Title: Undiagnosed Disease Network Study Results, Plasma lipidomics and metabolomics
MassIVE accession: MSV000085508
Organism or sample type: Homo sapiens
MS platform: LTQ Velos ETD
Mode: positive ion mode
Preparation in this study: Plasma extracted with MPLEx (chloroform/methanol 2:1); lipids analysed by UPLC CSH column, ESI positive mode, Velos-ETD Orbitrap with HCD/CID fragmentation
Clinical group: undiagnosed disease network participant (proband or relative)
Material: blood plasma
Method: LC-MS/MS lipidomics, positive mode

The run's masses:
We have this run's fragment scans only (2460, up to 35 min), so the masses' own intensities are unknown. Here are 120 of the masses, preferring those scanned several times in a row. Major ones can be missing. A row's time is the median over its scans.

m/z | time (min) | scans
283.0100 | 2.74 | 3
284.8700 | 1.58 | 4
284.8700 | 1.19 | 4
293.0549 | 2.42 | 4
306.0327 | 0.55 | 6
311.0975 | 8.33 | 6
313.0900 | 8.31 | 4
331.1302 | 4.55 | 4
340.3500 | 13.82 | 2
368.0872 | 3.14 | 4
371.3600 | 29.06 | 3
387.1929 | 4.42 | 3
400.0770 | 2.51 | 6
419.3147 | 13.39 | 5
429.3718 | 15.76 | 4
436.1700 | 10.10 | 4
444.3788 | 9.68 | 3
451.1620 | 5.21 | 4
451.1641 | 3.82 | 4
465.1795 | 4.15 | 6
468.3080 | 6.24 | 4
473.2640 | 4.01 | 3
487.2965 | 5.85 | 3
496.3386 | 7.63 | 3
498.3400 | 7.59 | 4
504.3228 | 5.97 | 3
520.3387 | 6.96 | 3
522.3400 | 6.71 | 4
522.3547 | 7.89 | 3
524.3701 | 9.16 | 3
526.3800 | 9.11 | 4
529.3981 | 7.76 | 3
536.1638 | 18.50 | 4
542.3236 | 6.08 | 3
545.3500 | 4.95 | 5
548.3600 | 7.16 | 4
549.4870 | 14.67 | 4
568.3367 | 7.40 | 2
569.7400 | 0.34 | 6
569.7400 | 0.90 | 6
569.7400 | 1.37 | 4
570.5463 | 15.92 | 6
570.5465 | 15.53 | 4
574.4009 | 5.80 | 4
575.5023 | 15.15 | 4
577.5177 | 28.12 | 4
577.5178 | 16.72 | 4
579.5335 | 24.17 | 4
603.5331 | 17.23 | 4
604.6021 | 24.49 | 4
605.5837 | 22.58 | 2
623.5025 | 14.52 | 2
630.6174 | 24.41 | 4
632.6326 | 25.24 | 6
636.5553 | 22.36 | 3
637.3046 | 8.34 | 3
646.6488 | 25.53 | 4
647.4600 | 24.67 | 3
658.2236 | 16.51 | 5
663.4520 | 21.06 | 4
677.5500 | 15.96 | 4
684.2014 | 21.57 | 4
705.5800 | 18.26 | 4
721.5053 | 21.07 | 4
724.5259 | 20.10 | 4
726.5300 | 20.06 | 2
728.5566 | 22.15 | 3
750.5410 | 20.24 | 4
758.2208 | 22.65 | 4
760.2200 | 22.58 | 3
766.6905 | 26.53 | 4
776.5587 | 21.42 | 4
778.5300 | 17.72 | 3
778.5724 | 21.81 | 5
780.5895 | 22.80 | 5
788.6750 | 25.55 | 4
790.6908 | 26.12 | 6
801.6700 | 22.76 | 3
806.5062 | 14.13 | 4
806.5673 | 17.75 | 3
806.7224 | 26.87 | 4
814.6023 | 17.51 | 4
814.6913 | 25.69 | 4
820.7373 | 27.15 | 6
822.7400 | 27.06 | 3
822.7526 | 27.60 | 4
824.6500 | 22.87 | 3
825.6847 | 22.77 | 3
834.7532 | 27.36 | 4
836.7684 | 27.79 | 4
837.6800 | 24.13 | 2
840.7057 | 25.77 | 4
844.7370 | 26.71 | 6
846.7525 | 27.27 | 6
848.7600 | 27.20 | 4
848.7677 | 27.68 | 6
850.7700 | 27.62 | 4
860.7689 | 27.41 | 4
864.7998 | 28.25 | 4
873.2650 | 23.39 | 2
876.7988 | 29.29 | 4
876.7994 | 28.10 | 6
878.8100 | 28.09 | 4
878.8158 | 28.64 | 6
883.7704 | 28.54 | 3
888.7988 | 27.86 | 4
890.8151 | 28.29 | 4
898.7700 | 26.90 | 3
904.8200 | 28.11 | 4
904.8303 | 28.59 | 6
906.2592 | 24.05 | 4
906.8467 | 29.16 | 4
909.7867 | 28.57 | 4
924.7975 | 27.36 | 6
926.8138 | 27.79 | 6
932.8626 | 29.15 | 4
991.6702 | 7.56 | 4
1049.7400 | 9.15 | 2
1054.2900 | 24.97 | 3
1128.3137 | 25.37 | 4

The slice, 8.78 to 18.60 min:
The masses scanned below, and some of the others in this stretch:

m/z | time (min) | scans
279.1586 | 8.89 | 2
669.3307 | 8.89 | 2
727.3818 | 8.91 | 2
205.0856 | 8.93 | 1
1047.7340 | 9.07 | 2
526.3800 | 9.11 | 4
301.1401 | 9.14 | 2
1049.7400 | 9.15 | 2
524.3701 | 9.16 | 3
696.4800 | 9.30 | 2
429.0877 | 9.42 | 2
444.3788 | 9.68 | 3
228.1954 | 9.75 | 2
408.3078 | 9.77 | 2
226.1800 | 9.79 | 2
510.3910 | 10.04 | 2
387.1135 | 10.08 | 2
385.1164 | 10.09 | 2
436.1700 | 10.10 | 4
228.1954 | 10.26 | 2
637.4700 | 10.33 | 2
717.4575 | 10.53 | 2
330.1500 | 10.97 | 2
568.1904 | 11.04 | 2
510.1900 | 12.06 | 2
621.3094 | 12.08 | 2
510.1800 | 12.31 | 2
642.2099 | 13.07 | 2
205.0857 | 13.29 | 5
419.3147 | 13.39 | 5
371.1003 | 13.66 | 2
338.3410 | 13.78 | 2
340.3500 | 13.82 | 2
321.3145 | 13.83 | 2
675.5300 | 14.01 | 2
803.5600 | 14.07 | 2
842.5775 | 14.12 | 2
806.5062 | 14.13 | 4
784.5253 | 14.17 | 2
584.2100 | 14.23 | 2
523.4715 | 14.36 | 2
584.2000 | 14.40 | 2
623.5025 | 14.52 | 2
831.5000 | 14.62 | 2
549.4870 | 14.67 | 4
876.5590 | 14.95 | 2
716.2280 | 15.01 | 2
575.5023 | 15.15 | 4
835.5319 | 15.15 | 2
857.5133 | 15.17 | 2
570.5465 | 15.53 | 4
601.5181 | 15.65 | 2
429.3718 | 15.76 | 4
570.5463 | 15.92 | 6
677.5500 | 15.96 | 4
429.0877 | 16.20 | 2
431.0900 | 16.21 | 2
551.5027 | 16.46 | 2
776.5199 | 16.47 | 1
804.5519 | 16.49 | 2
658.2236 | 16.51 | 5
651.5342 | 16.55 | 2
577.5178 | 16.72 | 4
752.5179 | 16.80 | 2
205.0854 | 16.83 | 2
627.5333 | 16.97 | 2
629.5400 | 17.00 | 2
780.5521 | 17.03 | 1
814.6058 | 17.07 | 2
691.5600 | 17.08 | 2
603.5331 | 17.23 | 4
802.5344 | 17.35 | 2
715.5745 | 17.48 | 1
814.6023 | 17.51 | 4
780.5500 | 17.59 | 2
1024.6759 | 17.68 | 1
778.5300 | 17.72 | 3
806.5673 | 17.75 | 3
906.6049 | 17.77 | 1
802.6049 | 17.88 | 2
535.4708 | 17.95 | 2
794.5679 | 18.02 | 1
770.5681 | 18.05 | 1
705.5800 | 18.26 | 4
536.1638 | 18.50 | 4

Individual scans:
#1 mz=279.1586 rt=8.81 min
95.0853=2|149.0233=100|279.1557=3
Tentatively Dibutyl phthalate, CCCCOC(=O)c1ccccc1C(=O)OCCCC or a related isomer (C16H22O4, [M+H]+). Likely class: Benzene and substituted derivatives.
Peaks: 149.0233 C8H5O3+; 279.1557 C16H23O4+ (precursor)

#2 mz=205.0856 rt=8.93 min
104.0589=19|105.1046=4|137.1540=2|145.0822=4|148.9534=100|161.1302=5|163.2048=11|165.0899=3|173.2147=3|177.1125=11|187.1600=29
The ion is C12H13O3+. This scan alone may not settle the call. Some main peaks are unassigned, so the spectrum may be mixed.

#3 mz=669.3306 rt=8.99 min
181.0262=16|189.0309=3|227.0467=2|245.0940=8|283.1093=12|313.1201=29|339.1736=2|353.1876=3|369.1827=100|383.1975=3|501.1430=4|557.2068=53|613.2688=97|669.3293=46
Precursor loses C4H8 to 613.2688. Tentative formulas, best first: C41H46N2NaO5+, score 0.17.

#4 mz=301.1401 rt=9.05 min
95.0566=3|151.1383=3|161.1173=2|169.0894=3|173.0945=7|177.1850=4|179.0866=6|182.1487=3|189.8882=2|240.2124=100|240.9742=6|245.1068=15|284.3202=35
Ion formula probably C16H22NaO4+. This scan alone may not settle the call.

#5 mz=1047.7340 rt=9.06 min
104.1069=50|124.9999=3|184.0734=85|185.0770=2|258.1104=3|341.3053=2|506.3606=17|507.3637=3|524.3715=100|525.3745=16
The ion is C52H109N2O14P2+. Likely class: Glycerophospholipids.
Peaks: 104.1069 C5H14NO+; 184.0734 C5H15NO4P+; 506.3606 C26H53NO6P+

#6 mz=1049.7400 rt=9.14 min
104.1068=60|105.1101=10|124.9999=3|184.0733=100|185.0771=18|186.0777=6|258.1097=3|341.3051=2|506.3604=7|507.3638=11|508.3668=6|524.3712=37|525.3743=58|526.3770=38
Ion formula probably C52H109N2O14P2+. What was isolated is the M+2 isotope of that ion.

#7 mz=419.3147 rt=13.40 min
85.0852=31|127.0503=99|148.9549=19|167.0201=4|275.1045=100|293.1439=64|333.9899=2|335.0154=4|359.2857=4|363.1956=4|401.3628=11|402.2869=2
The ion is C26H43O4+. This scan alone may not settle the call. Some main peaks are unassigned, so the spectrum may be mixed.

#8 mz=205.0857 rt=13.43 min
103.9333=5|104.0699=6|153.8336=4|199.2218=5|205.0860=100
Ion formula probably C12H13O3+. This scan alone may not settle the call.

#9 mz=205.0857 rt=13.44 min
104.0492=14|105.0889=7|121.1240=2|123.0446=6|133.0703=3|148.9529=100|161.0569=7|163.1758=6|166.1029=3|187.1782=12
Ion formula probably C12H13O3+. This scan alone may not settle the call. Some main peaks are unassigned, so the spectrum may be mixed.

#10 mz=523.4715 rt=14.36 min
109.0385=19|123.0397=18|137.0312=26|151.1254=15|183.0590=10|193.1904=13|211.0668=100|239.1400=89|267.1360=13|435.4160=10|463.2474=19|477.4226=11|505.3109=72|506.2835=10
The ion is C33H63O4+. This scan alone may not settle the call. Some main peaks are unassigned, so the spectrum may be mixed.

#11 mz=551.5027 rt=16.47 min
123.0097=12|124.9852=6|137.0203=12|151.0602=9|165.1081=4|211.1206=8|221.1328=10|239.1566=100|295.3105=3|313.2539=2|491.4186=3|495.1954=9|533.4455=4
The ion is C35H67O4+. This scan alone may not settle the call. Some main peaks are unassigned, so the spectrum may be mixed.

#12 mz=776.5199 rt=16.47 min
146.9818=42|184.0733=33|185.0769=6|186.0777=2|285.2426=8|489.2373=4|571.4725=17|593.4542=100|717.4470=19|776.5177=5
A weak lead: PC 34:4, C42H76NO8P, [M+Na]+.
Peaks: 146.9818 C2H5NaO4P+; 285.2426 C17H33O3+; 489.2373 C25H39NaO6P+; 571.4725 C37H63O4+; 717.4470 C39H67NaO8P+ (loss of C3H9N); 776.5177 C42H76NNaO8P+ (precursor)

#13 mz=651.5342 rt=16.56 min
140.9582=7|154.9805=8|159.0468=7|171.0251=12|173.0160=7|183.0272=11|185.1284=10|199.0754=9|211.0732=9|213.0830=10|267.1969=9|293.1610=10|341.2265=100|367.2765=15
C43H71O4+; most likely C43H72O5 as [M+H-H2O]+. No structure assigned. Likely class: Glycerolipids. This scan alone may not settle the call.
Peaks: 199.0754 C13H11O2+; 341.2265 C26H29+

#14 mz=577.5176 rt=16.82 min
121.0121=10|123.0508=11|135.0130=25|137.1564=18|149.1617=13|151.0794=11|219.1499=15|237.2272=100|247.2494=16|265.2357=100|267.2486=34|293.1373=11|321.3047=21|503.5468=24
The ion is C37H69O4+. This scan alone may not settle the call. Some main peaks are unassigned, so the spectrum may be mixed.

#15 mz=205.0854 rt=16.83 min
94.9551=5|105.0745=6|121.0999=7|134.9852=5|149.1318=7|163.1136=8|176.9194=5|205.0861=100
Ion formula probably C12H13O3+. This scan alone may not settle the call.

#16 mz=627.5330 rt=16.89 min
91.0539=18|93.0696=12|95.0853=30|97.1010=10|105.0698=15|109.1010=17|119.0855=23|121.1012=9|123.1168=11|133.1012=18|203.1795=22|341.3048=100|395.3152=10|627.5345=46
Ion formula probably C41H71O4+.
Peaks: 91.0539 C7H7+; 93.0696 C7H9+; 95.0853 C7H11+; 97.1010 C7H13+; 105.0698 C8H9+; 109.1010 C8H13+; 119.0855 C9H11+; 121.1012 C9H13+; 123.1168 C9H15+; 133.1012 C10H13+; 203.1795 C15H23+; 341.3048 C21H41O3+; 395.3152 C24H43O4+; 627.5345 C41H71O4+ (precursor)

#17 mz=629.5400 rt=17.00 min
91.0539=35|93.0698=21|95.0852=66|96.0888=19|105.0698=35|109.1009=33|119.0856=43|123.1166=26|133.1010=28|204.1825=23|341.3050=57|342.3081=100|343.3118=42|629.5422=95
Ion formula probably C41H71O4+. What was isolated is the M+2 isotope of that ion.

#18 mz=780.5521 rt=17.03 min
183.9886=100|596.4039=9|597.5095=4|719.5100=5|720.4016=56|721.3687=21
Ion formula probably C44H79NO8P+. This scan alone may not settle the call.

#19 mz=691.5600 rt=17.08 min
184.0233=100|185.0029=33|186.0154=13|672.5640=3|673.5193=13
Reads as inorganic or metal-containing ion. This scan alone may not settle the call.

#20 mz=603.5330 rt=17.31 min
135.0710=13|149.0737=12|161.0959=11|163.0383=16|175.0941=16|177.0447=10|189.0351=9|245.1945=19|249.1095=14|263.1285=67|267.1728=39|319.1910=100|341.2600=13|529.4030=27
Ion formula probably C39H71O4+. This scan alone may not settle the call.

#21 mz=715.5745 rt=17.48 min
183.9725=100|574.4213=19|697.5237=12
Ion formula probably C40H80N2O6P+. This scan alone may not settle the call. Some main peaks are unassigned, so the spectrum may be mixed.

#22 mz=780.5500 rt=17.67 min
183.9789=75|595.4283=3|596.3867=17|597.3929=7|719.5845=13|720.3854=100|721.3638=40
The ion is C44H79NO8P+. This scan alone may not settle the call. Some main peaks are unassigned, so the spectrum may be mixed.

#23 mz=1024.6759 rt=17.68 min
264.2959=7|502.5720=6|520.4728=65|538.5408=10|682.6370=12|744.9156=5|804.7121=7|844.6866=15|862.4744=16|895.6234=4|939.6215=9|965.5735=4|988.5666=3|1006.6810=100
Ion formula probably C52H98NO18+. Some main peaks are unassigned, so the spectrum may be mixed.

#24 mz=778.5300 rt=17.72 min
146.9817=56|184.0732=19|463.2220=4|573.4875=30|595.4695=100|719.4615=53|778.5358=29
Ion formula probably C42H78NNaO8P+. Likely class: Glycerophospholipids.
Peaks: 146.9817 C2H5NaO4P+; 719.4615 C39H69NaO8P+ (loss of C3H9N); 778.5358 C42H78NNaO8P+ (precursor)

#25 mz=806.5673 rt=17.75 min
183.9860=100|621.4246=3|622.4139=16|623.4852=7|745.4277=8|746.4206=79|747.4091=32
The ion is C46H81NO8P+. This scan alone may not settle the call. Some main peaks are unassigned, so the spectrum may be mixed.

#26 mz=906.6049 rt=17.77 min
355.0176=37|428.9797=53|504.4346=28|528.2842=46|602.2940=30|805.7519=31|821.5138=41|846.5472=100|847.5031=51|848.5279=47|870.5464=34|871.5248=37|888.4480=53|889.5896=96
Ion formula probably C47H89NO13P+. Another ion of the same compound would help confirm this.

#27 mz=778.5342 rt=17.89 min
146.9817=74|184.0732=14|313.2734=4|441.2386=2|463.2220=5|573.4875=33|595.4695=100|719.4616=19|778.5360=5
Ion formula probably C42H78NNaO8P+. Likely class: Glycerophospholipids.
Peaks: 146.9817 C2H5NaO4P+; 313.2734 C19H37O3+; 463.2220 C23H37NaO6P+; 719.4616 C39H69NaO8P+ (loss of C3H9N); 778.5360 C42H78NNaO8P+ (precursor)

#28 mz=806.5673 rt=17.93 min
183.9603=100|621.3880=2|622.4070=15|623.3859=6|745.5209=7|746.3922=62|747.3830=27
Ion formula probably C46H81NO8P+. This scan alone may not settle the call. Some main peaks are unassigned, so the spectrum may be mixed.

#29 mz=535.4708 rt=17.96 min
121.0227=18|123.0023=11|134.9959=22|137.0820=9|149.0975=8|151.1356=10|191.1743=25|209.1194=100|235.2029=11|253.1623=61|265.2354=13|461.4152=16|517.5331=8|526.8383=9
Ion formula probably C34H63O4+. This scan alone may not settle the call. Some main peaks are unassigned, so the spectrum may be mixed.

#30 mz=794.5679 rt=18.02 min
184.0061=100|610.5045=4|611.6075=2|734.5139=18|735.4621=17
Ion formula probably C45H81NO8P+.

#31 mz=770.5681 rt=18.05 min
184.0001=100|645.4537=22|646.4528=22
C43H81NO8P+; most likely C43H80NO8P as [M+H]+. No structure assigned. Likely class: Glycerophospholipids.
Peaks: 184.0001 C3H7NO6P+

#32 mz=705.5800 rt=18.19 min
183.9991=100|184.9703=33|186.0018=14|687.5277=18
Ion formula probably C40H82O7P+. This scan alone may not settle the call.

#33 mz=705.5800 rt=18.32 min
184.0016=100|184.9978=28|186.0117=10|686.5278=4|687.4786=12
Ion formula probably C40H82O7P+. This scan alone may not settle the call.

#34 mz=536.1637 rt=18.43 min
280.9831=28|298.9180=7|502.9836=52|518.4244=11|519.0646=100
Reads as siloxane background ion. This scan alone may not settle the call.

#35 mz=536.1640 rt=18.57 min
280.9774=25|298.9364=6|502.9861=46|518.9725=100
Reads as siloxane background ion. This scan alone may not settle the call.

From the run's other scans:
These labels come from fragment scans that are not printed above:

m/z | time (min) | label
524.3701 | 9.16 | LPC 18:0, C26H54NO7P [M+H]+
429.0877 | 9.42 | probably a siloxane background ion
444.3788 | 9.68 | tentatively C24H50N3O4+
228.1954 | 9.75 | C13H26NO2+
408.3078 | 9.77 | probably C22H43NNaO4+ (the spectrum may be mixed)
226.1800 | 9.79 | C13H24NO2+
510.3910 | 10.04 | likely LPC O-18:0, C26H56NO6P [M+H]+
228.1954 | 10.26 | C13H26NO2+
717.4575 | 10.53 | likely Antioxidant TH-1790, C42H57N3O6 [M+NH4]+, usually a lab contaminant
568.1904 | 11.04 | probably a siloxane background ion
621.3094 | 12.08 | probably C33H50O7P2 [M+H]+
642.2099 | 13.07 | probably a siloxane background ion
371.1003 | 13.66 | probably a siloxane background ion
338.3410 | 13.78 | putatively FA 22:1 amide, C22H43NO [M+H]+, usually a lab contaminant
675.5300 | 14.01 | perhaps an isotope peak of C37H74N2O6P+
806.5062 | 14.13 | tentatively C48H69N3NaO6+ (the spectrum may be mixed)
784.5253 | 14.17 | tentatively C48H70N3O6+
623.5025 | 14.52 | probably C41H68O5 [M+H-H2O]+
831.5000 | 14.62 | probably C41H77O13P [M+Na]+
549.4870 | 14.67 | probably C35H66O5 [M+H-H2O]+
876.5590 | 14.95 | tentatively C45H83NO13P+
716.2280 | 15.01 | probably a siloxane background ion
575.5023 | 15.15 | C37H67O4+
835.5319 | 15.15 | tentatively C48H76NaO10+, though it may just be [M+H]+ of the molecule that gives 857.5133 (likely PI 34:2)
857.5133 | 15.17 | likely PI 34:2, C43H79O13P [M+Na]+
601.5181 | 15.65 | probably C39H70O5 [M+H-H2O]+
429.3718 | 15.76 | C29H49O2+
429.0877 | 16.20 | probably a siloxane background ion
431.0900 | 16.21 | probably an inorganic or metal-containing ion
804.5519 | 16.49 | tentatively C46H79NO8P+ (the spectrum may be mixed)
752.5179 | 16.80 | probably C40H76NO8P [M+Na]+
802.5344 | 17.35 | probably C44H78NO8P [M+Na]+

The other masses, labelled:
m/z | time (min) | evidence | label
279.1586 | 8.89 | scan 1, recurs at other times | tentatively Dibutyl phthalate or an isomer, C16H22O4 [M+H]+, usually a lab contaminant (perhaps background, or a peak's tail)
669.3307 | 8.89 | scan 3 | unlabelled
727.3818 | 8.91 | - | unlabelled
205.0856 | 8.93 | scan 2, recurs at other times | probably C12H13O3+ (the spectrum may be mixed) (perhaps background, or a peak's tail)
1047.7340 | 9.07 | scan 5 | C52H109N2O14P2+
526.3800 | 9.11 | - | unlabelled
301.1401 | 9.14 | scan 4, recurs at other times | tentatively C16H22NaO4+ (perhaps background, or a peak's tail)
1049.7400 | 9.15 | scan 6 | perhaps an isotope peak of C52H109N2O14P2+
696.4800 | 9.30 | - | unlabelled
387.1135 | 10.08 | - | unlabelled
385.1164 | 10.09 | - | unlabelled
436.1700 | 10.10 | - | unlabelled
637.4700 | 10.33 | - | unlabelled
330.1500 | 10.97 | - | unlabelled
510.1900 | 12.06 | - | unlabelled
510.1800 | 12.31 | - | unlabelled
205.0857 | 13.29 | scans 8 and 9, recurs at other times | tentatively C12H13O3+ (perhaps background, or a peak's tail)
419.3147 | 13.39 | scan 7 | probably C26H43O4+ (the spectrum may be mixed)
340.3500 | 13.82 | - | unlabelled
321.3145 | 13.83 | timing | probably [M+H-NH3]+ of the molecule that gives 338.3410 (putatively FA 22:1 amide), usually a lab contaminant
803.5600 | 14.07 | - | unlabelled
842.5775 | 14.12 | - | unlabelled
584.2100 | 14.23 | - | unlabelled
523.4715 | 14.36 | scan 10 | probably C33H63O4+ (the spectrum may be mixed)
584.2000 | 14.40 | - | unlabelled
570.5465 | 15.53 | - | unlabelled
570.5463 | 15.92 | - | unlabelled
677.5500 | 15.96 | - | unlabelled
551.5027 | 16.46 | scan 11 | probably C35H67O4+ (the spectrum may be mixed)
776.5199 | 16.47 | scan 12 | tentatively PC 34:4, C42H76NO8P [M+Na]+
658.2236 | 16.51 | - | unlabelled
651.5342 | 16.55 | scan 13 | probably C43H72O5 [M+H-H2O]+
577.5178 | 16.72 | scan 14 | probably C37H69O4+ (the spectrum may be mixed)
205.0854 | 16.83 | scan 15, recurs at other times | tentatively C12H13O3+ (perhaps background, or a peak's tail)
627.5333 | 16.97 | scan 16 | tentatively C41H71O4+
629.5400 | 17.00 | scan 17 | perhaps an isotope peak of C41H71O4+
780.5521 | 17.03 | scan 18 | tentatively C44H79NO8P+
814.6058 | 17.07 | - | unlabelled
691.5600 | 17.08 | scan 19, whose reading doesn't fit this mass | unlabelled
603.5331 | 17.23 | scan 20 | tentatively C39H71O4+
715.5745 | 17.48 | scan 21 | tentatively C40H80N2O6P+ (the spectrum may be mixed)
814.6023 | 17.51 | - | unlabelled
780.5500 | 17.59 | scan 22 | probably C44H79NO8P+ (the spectrum may be mixed)
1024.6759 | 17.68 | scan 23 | tentatively C52H98NO18+ (the spectrum may be mixed)
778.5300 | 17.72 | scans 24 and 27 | tentatively C42H78NNaO8P+
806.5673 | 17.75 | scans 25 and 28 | probably C46H81NO8P+ (the spectrum may be mixed)
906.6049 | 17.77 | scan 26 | tentatively C47H89NO13P+
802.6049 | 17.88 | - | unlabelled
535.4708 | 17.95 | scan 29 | tentatively C34H63O4+ (the spectrum may be mixed)
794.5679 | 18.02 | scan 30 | tentatively C45H81NO8P+
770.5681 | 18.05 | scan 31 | probably C43H80NO8P [M+H]+
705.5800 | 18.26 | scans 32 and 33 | tentatively C40H82O7P+
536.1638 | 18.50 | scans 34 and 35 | probably a siloxane background ion

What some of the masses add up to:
- At 13.78 min, 2 masses probably come from one molecule, putatively FA 22:1 amide (C22H43NO), usually a lab contaminant: 338.3410 [M+H]+ and 321.3145 [M+H-NH3]+.